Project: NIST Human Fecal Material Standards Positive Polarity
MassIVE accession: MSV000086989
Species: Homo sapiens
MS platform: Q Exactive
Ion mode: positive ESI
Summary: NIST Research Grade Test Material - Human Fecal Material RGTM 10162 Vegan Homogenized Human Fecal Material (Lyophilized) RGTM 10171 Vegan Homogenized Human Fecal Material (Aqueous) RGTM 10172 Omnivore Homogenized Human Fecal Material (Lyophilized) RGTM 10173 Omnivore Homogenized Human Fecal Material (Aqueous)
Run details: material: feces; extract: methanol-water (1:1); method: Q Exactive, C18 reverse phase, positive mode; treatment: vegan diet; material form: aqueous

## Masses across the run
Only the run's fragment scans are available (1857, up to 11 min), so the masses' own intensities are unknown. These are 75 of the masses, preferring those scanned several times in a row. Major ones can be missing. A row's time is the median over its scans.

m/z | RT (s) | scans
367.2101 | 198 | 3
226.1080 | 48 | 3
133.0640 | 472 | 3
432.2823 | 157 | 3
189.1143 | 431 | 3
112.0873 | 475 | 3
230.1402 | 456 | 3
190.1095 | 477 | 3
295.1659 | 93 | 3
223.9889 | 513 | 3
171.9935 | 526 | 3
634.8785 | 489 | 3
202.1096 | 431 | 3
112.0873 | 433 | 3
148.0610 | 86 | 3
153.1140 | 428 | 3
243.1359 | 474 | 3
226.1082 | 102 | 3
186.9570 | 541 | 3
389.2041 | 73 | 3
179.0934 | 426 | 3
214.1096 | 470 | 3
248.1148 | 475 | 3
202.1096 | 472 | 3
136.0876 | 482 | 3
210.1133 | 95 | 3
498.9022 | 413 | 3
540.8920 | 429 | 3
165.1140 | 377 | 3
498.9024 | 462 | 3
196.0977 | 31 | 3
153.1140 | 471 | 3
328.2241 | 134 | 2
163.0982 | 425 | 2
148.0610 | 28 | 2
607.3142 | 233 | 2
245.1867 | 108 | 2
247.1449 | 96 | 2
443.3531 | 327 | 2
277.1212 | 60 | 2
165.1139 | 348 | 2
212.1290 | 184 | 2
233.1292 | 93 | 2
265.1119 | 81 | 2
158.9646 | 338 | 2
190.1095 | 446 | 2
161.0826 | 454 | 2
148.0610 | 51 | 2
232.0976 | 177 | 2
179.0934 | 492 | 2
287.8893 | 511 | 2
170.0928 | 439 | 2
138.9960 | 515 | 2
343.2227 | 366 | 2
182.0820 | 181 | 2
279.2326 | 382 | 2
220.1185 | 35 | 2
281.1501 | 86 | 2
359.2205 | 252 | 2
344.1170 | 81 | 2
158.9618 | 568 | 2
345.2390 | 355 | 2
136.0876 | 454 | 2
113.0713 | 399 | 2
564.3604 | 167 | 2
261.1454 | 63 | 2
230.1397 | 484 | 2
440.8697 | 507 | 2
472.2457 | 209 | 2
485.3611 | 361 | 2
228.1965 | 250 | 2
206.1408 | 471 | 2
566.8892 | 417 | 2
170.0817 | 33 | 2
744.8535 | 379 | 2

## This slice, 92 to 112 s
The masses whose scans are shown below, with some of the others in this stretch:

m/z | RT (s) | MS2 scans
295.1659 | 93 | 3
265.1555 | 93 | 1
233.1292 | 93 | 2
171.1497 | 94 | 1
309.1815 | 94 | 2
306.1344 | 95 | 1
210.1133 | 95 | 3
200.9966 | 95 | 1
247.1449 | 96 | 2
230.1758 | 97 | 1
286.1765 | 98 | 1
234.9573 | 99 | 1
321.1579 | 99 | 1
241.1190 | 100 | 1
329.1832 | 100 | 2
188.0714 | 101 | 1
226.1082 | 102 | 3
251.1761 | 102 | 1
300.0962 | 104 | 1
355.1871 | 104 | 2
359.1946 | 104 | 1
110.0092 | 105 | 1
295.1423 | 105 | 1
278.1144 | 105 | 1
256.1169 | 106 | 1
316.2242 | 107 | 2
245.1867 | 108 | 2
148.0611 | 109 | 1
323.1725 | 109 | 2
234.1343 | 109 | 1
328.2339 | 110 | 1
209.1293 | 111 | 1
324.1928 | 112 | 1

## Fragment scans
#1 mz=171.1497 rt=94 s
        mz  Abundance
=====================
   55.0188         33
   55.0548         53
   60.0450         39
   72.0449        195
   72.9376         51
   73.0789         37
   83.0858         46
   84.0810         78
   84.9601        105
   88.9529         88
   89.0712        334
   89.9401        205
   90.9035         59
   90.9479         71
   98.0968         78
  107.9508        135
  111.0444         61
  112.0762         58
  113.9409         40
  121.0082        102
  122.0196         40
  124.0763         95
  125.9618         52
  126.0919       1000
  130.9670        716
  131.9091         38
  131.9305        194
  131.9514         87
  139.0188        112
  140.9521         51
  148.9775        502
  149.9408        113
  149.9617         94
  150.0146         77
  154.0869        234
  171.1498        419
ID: Tentative composition C9H19N2O+. Much of the strong signal is not assigned to this ion.

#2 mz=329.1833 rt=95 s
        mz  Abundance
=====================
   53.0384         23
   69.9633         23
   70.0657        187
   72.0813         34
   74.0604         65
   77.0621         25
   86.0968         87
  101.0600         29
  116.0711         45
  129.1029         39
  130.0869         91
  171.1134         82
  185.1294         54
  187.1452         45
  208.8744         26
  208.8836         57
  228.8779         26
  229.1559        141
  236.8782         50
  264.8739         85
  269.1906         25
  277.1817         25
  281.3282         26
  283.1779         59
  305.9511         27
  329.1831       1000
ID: Tentative composition C14H25N4O5+. This scan alone may not settle the call.
Peak assignments:
- 53.0384 C4H5+
- 70.0657 C4H8N+
- 72.0813 C4H10N+
- 74.0604 C3H8NO+
- 86.0968 C5H12N+
- 101.0600 C5H9O2+
- 116.0711 C5H10NO2+
- 129.1029 C6H13N2O+
- 130.0869 C6H12NO2+
- 171.1134 C8H15N2O2+
- 185.1294 C9H17N2O2+
- 187.1452 C9H19N2O2+
- 229.1559 C11H21N2O3+
- 283.1779 C13H23N4O3+ (CH2O2 lost)
- 329.1831 precursor

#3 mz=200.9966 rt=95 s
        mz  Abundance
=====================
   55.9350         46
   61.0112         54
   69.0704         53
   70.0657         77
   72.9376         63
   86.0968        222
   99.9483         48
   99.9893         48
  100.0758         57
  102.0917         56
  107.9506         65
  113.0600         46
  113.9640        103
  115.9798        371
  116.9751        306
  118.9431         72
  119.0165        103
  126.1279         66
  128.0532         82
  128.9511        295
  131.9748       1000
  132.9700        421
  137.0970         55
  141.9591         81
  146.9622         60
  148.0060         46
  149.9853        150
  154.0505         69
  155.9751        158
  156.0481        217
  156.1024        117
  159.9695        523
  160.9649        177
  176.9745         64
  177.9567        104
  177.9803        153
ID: Likely inorganic or metal-containing ion.

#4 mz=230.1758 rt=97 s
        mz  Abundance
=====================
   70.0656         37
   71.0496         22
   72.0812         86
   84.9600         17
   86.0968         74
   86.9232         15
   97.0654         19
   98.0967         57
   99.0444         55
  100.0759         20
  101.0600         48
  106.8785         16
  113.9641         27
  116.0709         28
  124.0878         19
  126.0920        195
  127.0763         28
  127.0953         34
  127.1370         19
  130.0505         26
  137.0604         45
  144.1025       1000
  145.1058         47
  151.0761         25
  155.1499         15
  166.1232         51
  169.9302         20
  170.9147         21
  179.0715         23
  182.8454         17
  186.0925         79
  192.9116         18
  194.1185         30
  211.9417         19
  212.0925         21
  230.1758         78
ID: C12H24NO3+; most likely C12H23NO3 as [M+H]+. No structure assigned.
Peak assignments:
- 72.0812 C4H10N+
- 86.0968 C5H12N+
- 98.0967 C6H12N+
- 99.0444 C5H7O2+
- 101.0600 C5H9O2+
- 126.0920 C7H12NO+
- 144.1025 C7H14NO2+ (C5H10O lost)
- 166.1232 C10H16NO+
- 230.1758 precursor

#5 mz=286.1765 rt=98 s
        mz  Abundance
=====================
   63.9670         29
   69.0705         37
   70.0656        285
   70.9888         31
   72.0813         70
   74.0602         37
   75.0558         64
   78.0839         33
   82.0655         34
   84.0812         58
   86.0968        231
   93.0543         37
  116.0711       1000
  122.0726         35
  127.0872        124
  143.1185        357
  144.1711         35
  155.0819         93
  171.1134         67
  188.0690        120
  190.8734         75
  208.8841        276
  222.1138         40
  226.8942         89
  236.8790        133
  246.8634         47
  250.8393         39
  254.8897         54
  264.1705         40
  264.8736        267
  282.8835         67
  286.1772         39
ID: C13H24N3O4+; most likely C13H23N3O4 as [M+H]+. No structure assigned. This scan alone may not settle the call.
Peak assignments:
- 70.0656 C4H8N+
- 72.0813 C4H10N+
- 75.0558 C2H7N2O+
- 84.0812 C5H10N+
- 86.0968 C5H12N+
- 116.0711 C5H10NO2+
- 127.0872 C6H11N2O+
- 143.1185 C7H15N2O+
- 155.0819 C7H11N2O2+
- 171.1134 C8H15N2O2+
- 222.1138 C12H16NO3+
- 286.1772 precursor
Possible structures for C13H23N3O4 [M+H]+ (probability):
- Gly-Ile-Pro, CCC(C)C(NC(=O)CN)C(=O)N1CCCC1C(=O)O, p=0.33
- Gly-Leu-Pro, CC(C)CC(NC(=O)CN)C(=O)N1CCCC1C(=O)O, p=0.03
- other, p=0.64

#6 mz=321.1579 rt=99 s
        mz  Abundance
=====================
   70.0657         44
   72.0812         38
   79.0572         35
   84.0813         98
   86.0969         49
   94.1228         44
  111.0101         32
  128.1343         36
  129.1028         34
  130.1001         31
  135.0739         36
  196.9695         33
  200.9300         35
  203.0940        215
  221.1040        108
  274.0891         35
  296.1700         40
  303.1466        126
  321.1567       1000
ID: Losses from the precursor: H2O to 303.1466. Fragments with one fitting formula: 129.1028 C6H13N2O+, 86.0969 C5H12N+, 84.0813 C5H10N+, 72.0812 C4H10N+, 70.0657 C4H8N+. Often a marker: 86.0969 (leucine or isoleucine immonium), 84.0813 (lysine or pipecolate immonium), 70.0657 (proline immonium); isomers are possible. Formula: undetermined. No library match.

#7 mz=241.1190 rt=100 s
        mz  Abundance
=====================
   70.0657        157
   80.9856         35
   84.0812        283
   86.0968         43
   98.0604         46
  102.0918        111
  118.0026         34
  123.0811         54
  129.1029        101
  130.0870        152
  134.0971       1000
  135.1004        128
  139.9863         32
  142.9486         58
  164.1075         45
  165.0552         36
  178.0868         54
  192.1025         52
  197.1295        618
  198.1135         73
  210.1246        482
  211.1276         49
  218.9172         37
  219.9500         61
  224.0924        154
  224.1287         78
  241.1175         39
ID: Tentative composition C11H17N2O4+. Likely class: Carboxylic acids and derivatives.
Peak assignments:
- 70.0657 C4H8N+
- 84.0812 C5H10N+
- 86.0968 C5H12N+
- 98.0604 C5H8NO+
- 102.0918 C5H12NO+
- 123.0811 C8H11O+
- 129.1029 C6H13N2O+
- 130.0870 C6H12NO2+
- 134.0971 C9H12N+
- 164.1075 C10H14NO+ (CH3NO3 lost)
- 178.0868 C10H12NO2+ (CH5NO2 lost)
- 197.1295 C10H17N2O2+ (CO2 lost)
- 198.1135 C10H16NO3+ (HNCO lost)
- 224.0924 C11H14NO4+ (NH3 lost)
- 241.1175 precursor

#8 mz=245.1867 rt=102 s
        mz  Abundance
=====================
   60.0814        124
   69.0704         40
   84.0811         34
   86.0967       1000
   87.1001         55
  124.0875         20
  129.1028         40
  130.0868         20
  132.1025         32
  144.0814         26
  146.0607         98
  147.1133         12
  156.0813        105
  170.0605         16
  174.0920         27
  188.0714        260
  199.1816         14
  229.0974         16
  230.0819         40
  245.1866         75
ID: Likely Leucylleucine, CC(C)CC(N)C(=O)NC(CC(C)C)C(=O)O or a close isomer (C12H24N2O3, [M+H]+). Likely class: Carboxylic acids and derivatives.
Peak assignments:
- 60.0814 C3H10N+
- 86.0967 C5H12N+
- 245.1866 precursor

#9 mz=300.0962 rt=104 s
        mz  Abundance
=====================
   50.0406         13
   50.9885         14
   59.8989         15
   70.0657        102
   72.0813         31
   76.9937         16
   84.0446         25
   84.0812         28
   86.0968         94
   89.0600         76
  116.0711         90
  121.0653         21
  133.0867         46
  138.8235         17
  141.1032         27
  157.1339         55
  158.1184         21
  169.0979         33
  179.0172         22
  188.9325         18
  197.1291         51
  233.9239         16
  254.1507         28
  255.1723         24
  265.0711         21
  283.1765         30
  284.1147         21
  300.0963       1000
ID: C13H15N3NaO4+; most likely C13H15N3O4 as [M+Na]+. No structure assigned. Another ion of the same compound would help confirm this.
Peak assignments:
- 70.0657 C4H8N+
- 72.0813 C4H10N+
- 84.0446 C4H6NO+
- 84.0812 C5H10N+
- 86.0968 C5H12N+
- 89.0600 C4H9O2+
- 116.0711 C5H10NO2+
- 121.0653 C8H9O+
- 141.1032 C7H13N2O+
- 169.0979 C8H13N2O2+
- 300.0963 precursor

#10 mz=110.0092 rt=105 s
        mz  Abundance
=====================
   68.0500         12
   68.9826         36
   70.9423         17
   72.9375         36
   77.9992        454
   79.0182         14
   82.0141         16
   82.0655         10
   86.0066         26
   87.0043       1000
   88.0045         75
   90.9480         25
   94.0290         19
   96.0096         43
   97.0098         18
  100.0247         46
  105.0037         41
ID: Probably not a sample metabolite as such: magnesium adduct ion, MgC3H4NO2+.

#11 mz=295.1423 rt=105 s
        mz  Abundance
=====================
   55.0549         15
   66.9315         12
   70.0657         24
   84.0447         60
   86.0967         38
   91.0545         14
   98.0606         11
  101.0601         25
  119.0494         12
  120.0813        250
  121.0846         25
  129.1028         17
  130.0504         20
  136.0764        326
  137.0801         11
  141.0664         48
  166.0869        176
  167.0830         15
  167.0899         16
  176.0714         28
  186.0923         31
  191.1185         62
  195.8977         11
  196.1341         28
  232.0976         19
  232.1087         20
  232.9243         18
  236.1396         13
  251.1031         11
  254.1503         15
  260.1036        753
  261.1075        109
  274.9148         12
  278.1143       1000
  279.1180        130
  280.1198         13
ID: C13H19N4O4+; most likely C13H15N3O4 as [M+NH4]+. No structure assigned.
Peak assignments:
- 84.0447 C4H6NO+
- 120.0813 C8H10N+
- 136.0764 C8H10NO+
- 141.0664 C6H9N2O2+
- 166.0869 C9H12NO2+
- 191.1185 C11H15N2O+
- 260.1036 C13H14N3O3+ (H2O + NH3 lost)
- 278.1143 C13H16N3O4+ (NH3 lost)

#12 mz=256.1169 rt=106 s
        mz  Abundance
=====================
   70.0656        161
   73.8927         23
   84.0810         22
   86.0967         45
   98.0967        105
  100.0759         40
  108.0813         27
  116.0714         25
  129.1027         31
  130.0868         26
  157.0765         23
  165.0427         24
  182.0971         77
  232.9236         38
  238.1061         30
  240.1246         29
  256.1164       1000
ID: C10H19NNaO5+; most likely C10H19NO5 as [M+Na]+. No structure assigned. Another ion of the same compound would help confirm this.
Peak assignments:
- 70.0656 C4H8N+
- 84.0810 C5H10N+
- 86.0967 C5H12N+
- 98.0967 C6H12N+
- 100.0759 C5H10NO+
- 108.0813 C7H10N+
- 116.0714 C5H10NO2+
- 130.0868 C6H12NO2+
- 238.1061 C10H17NNaO4+ (H2O lost)
- 256.1164 precursor

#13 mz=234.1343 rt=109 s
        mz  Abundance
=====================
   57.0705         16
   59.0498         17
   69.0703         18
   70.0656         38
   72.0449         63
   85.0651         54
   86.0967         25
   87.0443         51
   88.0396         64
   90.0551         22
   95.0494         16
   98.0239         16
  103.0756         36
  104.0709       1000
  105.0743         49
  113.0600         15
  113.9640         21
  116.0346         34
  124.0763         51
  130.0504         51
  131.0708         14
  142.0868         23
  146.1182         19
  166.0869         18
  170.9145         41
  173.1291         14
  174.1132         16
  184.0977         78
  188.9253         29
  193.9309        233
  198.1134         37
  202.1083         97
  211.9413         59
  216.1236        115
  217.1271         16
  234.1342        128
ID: Appears at about the same time as scan 12, and together they fit one molecule, C10H19NO5, as [M+Na]+ there and [M+H]+ here. [M+H]+ of C10H19NO5; best candidate, uncertain: Methyl pantothenate, COC(=O)CCNC(=O)C(O)C(C)(C)CO.
Peak assignments:
- 72.0449 C3H6NO+
- 85.0651 C5H9O+
- 87.0443 C4H7O2+
- 88.0396 C3H6NO2+
- 104.0709 C4H10NO2+
- 124.0763 C7H10NO+
- 130.0504 C5H8NO3+
- 184.0977 C9H14NO3+
- 202.1083 C9H16NO4+ (CH4O lost)
- 216.1236 C10H18NO4+ (H2O lost)
- 234.1342 precursor
Possible structures for C10H19NO5 [M+H]+ (probability):
- Methyl pantothenate, COC(=O)CCNC(=O)C(O)C(C)(C)CO, p=0.54
- other, p=0.46

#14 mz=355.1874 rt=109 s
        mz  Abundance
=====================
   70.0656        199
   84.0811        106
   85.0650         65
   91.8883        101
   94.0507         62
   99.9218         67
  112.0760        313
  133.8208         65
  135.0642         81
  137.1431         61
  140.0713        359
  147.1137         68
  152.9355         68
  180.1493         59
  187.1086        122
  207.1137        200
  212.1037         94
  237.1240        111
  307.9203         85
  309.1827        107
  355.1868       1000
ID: Tentative composition C17H27N2O6+.
Peak assignments:
- 70.0656 C4H8N+
- 84.0811 C5H10N+
- 85.0650 C5H9O+
- 94.0507 C2H8NO3+
- 112.0760 C6H10NO+
- 140.0713 C7H10NO2+
- 147.1137 C6H15N2O2+
- 187.1086 C8H15N2O3+
- 207.1137 C11H15N2O2+
- 237.1240 C12H17N2O3+
- 309.1827 C16H25N2O4+ (CH2O2 lost)
- 355.1868 precursor
Possible structures for C17H26N2O6 [M+H]+ (probability):
- CC(=O)N1CCCC1C(=O)OCCCOC(=O)C1CCCN1C(C)=O, p=0.13
- CC(C)CC1C(=O)N2CCCC2C2(O)OC(C(=O)O)(C(C)C)C(=O)N12, p=0.07
- CC(C)C1OC(=O)C(C(C)C)OC(=O)C2CCCN2C(=O)CNC1=O (in silico), p=0.03
- other, p=0.77

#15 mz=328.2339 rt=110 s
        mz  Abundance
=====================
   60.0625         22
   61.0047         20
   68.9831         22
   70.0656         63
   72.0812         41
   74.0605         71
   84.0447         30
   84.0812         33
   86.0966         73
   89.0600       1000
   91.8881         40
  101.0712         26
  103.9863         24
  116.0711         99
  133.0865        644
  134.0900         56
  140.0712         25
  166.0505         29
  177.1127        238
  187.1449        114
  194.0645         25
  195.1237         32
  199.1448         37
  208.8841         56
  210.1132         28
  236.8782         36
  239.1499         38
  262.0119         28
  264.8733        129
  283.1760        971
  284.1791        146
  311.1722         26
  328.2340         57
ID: [M+NH4]+ of C14H30O7; best candidate, uncertain: CCOCCOCCOCCOCCOCCOCCO. Likely class: Organooxygen compounds.
Peak assignments:
- 89.0600 C4H9O2+
- 133.0865 C6H13O3+
- 177.1127 C8H17O4+
- 283.1760 C12H27O7+ (C2H7N lost)
- 328.2340 precursor
Possible structures for C14H30O7 [M+NH4]+ (probability):
- CCOCCOCCOCCOCCOCCOCCO, p=0.60
- other, p=0.40

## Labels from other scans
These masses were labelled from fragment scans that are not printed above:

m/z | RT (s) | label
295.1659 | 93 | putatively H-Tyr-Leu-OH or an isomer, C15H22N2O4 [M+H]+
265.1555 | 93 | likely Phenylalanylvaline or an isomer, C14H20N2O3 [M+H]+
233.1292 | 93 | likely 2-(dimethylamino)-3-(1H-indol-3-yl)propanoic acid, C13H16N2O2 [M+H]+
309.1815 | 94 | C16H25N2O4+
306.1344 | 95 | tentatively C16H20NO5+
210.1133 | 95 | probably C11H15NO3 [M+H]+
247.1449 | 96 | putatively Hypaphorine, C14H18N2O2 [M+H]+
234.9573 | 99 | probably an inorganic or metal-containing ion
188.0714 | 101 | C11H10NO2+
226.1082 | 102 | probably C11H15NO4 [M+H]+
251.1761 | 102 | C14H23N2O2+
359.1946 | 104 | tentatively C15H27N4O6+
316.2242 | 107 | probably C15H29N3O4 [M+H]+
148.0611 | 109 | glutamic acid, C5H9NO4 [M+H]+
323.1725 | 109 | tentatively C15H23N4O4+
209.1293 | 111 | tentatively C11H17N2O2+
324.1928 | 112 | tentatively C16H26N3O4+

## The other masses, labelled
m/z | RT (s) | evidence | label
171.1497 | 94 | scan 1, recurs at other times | tentatively C9H19N2O+ (the spectrum may be mixed) (perhaps background, or a peak's tail)
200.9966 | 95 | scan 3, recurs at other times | probably an inorganic or metal-containing ion (perhaps background, or a peak's tail)
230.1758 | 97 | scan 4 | probably C12H23NO3 [M+H]+
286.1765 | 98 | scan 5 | probably C13H23N3O4 [M+H]+
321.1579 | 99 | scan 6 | no label
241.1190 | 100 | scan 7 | tentatively C11H17N2O4+
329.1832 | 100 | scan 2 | tentatively C14H25N4O5+
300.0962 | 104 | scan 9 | probably C13H15N3O4 [M+Na]+
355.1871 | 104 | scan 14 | tentatively C17H27N2O6+
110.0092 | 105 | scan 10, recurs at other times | probably a magnesium adduct ion (perhaps background, or a peak's tail)
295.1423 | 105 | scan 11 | probably C13H15N3O4 [M+NH4]+
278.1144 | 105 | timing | probably [M+H]+ of the molecule that gives 300.0962 (C13H15N3O4)
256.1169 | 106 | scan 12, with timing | probably [M+Na]+ of the molecule that gives 234.1343 (tentatively Methyl pantothenate)
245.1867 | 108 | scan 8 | likely Leucylleucine or an isomer, C12H24N2O3 [M+H]+
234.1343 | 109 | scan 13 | tentatively Methyl pantothenate, C10H19NO5 [M+H]+
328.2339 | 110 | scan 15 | tentatively CCOCCOCCOCCOCCOCCOCCO, C14H30O7 [M+NH4]+, usually a lab contaminant

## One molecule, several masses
- At 104 s, 2 masses probably come from one molecule, C13H15N3O4: 300.0962 [M+Na]+ and 278.1144 [M+H]+.
- At 109 s, 2 masses probably come from one molecule, tentatively Methyl pantothenate (C10H19NO5): 234.1343 [M+H]+ and 256.1169 [M+Na]+.